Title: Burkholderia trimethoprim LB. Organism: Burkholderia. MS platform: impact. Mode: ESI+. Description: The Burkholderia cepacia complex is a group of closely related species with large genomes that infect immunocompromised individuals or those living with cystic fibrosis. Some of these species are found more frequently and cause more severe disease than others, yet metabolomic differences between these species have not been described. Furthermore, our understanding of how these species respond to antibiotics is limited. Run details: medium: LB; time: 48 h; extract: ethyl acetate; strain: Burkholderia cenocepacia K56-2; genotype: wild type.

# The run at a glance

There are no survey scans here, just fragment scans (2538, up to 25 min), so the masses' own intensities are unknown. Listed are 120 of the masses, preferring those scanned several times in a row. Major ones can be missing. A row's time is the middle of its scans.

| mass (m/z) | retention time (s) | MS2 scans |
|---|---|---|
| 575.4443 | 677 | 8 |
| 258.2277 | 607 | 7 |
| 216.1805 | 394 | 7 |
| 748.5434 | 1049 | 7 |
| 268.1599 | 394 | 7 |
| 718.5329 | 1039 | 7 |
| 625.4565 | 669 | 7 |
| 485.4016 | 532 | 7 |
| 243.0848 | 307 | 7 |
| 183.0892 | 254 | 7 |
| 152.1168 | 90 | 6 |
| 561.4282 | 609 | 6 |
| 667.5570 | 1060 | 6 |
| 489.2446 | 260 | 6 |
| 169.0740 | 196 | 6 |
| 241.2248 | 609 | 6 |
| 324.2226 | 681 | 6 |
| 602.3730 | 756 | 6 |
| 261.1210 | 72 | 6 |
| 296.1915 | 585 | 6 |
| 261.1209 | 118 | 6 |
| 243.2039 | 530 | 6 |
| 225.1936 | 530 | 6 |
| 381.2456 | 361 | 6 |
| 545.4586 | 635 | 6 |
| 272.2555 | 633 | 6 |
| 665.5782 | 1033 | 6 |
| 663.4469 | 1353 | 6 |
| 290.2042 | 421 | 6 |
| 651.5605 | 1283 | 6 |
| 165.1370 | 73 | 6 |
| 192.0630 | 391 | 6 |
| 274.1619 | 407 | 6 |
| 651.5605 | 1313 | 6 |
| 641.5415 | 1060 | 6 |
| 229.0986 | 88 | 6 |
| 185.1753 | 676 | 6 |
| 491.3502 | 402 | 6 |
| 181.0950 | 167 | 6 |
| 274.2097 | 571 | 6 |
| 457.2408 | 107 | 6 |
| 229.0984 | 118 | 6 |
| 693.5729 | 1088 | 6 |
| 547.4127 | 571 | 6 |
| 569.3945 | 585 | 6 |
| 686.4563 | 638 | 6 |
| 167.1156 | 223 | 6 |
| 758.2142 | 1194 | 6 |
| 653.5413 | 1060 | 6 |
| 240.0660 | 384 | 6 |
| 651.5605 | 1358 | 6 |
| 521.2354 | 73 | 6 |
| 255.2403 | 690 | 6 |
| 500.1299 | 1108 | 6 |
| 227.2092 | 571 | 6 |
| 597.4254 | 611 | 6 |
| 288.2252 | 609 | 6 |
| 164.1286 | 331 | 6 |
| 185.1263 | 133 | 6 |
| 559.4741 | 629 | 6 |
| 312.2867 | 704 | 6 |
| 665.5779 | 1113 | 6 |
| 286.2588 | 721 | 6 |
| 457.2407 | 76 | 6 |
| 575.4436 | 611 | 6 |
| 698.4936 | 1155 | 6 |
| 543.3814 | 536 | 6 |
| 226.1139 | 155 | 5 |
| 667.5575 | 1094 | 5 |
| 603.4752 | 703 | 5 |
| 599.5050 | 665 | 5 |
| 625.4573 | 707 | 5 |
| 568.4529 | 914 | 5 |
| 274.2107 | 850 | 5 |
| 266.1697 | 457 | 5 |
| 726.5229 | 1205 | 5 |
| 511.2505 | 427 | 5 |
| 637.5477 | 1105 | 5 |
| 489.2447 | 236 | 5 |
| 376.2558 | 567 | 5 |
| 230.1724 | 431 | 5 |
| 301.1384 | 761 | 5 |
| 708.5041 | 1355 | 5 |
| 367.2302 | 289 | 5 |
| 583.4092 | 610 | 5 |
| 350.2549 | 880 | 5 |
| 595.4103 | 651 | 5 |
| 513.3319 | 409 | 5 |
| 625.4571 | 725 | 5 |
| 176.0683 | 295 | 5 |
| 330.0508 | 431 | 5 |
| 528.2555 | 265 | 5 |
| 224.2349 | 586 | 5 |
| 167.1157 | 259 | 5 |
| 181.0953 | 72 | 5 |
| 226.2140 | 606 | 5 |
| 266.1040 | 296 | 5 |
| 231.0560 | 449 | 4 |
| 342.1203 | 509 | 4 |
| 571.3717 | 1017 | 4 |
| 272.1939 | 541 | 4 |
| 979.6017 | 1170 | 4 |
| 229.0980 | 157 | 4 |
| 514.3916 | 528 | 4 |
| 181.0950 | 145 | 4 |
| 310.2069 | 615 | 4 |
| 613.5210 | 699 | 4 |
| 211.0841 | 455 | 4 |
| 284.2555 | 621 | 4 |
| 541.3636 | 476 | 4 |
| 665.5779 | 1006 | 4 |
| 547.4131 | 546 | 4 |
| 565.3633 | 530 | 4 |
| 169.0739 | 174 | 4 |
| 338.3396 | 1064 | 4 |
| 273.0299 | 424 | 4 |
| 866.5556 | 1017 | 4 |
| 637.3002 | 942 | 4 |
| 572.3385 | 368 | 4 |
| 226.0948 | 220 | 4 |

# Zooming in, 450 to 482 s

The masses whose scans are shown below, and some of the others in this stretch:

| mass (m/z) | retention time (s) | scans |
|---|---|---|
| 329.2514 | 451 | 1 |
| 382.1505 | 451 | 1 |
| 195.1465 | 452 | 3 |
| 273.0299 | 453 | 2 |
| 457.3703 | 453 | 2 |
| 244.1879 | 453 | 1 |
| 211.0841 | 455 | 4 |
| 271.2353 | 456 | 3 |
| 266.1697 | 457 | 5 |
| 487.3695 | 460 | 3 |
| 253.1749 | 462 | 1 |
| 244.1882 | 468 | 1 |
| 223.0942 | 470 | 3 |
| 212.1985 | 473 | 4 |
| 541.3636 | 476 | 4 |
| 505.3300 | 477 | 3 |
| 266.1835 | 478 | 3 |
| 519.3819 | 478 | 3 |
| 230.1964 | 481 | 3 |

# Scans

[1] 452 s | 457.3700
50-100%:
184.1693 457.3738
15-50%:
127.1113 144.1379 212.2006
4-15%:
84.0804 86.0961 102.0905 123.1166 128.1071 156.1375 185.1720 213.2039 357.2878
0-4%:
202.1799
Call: Candidate ion formulas, none certain: C24H49N4O4+ 0.59. The first would be C24H48N4O4 as [M+H]+. Fragments with one fitting formula: 144.1379 C8H18NO+, 128.1071 C7H14NO+, 127.1113 C8H15O+, 86.0961 C5H12N+, 84.0804 C5H10N+. Often a marker: 86.0961 (leucine or isoleucine immonium), 84.0804 (lysine or pipecolate immonium); isomers are possible.

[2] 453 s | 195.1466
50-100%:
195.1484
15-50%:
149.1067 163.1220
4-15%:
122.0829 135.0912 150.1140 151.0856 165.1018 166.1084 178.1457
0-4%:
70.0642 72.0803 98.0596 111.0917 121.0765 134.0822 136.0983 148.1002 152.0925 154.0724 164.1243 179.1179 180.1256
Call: Best ion formula, uncertain: C11H19N2O+.

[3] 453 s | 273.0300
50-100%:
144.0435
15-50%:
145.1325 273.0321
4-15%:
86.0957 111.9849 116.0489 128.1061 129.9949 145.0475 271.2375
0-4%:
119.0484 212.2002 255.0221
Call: Likely Indolokine A5, O=C(O)c1csc(C(=O)c2c[nH]c3ccccc23)n1 (C13H8N2O3S, [M+H]+). Class: Indoles and derivatives.
Chance of each structure for C13H8N2O3S [M+H]+:
Indolokine A5, O=C(O)c1csc(C(=O)c2c[nH]c3ccccc23)n1 0.72
1H-indole-3-carbonyl 1,3-thiazole-4-carboxylate, O=C(OC(=O)c1c[nH]c2ccccc12)c1cscn1 0.03
not listed 0.25

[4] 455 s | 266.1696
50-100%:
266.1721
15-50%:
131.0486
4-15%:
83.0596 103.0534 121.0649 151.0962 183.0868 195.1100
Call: Ion C13H25NNaO3+, likely [M+Na]+ of C13H25NO3; structure open. Another ion of the same compound would help confirm this.

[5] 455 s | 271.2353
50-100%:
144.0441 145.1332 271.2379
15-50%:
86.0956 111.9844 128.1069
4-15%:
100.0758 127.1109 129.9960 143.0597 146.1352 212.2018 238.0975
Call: Ion C15H31N2O2+, likely [M+H]+ of C15H30N2O2; structure open.
Chance of each structure for C15H30N2O2 [M+H]+:
CCCCCCCC(=O)NCCCCCNC(C)=O (in silico) 0.20
not listed 0.80

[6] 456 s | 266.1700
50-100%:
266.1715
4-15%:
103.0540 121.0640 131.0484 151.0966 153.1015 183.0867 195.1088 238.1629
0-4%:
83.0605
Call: The ion is C13H25NNaO3+. Another ion of the same compound would help confirm this.

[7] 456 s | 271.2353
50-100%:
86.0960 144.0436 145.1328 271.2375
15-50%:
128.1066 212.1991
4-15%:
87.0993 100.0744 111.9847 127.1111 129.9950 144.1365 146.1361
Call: Ion C15H31N2O2+, likely [M+H]+ of C15H30N2O2; structure open.
Chance of each structure for C15H30N2O2 [M+H]+:
CCCCCCCC(=O)NCCCCCNC(C)=O (in silico) 0.20
not listed 0.80

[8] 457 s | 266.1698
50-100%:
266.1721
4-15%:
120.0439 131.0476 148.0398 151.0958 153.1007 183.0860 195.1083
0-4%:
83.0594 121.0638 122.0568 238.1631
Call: The ion is C13H25NNaO3+. Another ion of the same compound would help confirm this.

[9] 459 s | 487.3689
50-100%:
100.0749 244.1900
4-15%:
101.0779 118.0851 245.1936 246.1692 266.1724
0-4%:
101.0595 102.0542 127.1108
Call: Appears at about the same time as scan 4, and together they fit one molecule, C13H25NO3, as [M+Na]+ there and [2M+H]+ here. That would make the ion C26H51N2O6+.

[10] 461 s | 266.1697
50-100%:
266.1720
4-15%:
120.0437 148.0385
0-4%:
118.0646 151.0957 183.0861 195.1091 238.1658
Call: The ion is C13H25NNaO3+. Another ion of the same compound would help confirm this.

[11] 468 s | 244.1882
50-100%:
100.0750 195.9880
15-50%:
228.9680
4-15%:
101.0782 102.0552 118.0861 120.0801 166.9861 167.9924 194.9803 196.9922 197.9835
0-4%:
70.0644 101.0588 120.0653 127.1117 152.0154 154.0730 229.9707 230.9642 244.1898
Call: Ion C13H26NO3+, likely [M+H]+ of C13H25NO3; structure open.

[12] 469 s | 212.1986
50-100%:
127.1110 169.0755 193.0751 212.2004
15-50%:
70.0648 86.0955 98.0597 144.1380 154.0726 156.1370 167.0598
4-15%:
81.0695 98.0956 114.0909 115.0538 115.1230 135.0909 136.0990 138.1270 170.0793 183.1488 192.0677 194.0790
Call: Best ion formula, uncertain: C13H26NO+.

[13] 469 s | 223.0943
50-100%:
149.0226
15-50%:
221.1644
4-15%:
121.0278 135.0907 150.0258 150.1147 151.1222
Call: [M+H]+ of C12H14O4; best candidate, uncertain: Diethyl phthalate, CCOC(=O)c1ccccc1C(=O)OCC. Class: Benzene and substituted derivatives.
Chance of each structure for C12H14O4 [M+H]+:
Diethyl phthalate, CCOC(=O)c1ccccc1C(=O)OCC 0.52
Monobutyl phthalate, CCCCOC(=O)c1ccccc1C(=O)O 0.09
not listed 0.39

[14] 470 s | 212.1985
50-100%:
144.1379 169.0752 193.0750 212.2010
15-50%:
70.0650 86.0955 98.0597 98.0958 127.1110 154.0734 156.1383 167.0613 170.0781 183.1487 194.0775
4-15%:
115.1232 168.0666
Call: Best ion formula, uncertain: C13H26NO+.

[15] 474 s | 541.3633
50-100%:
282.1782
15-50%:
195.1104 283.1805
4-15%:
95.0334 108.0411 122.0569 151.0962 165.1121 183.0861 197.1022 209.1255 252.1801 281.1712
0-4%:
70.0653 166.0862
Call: Best ion formula, uncertain: C24H50N6NaO6+.

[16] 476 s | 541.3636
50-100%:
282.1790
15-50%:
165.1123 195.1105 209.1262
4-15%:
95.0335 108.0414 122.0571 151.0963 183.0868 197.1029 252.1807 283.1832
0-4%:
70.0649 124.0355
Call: Best ion formula, uncertain: C24H50N6NaO6+.

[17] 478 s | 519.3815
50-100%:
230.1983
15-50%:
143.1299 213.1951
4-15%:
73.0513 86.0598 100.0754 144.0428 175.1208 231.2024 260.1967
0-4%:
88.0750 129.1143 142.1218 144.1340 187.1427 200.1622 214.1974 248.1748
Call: Fragments with one fitting formula: 100.0754 C5H10NO+, 86.0598 C4H8NO+.

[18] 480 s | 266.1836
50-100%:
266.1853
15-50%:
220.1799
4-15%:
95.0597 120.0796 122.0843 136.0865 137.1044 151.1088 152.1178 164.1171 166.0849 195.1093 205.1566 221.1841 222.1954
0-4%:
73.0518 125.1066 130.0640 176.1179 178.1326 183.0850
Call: Ion C14H24N3O2+, likely [M+H]+ of C14H23N3O2; structure open. Class: Carboxylic acids and derivatives.

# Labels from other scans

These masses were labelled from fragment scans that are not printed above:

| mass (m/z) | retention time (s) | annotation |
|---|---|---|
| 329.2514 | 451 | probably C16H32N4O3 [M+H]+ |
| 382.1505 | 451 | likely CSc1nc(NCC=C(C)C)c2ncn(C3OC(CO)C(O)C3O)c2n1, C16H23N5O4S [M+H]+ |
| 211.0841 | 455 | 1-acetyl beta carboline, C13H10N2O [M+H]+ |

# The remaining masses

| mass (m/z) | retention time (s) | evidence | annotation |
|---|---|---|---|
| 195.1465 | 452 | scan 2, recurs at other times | tentatively C11H19N2O+ (perhaps background, or a peak's tail) |
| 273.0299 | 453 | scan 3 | likely Indolokine A5, C13H8N2O3S [M+H]+ |
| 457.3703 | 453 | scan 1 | unassigned |
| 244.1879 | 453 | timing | probably [M+H]+ of the molecule that gives 266.1697 (C13H25NO3) |
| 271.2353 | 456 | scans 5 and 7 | probably C15H30N2O2 [M+H]+ |
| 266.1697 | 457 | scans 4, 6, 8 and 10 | probably C13H25NO3 [M+Na]+ |
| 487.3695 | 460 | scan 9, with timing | probably [2M+H]+ of the molecule that gives 266.1697 (C13H25NO3) |
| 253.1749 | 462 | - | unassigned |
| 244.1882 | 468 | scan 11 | probably C13H25NO3 [M+H]+ |
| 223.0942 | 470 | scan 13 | tentatively Diethyl phthalate, C12H14O4 [M+H]+, usually a lab contaminant |
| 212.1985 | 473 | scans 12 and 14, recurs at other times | tentatively C13H26NO+ (perhaps background, or a peak's tail) |
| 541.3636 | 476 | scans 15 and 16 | tentatively C24H50N6NaO6+ |
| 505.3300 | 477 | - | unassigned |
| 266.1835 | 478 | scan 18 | probably C14H23N3O2 [M+H]+ |
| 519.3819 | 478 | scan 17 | unassigned |
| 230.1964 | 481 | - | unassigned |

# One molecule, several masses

- At 457 s, 3 masses probably come from one molecule, C13H25NO3: 266.1697 [M+Na]+, 244.1879 [M+H]+ and 487.3695 [2M+H]+.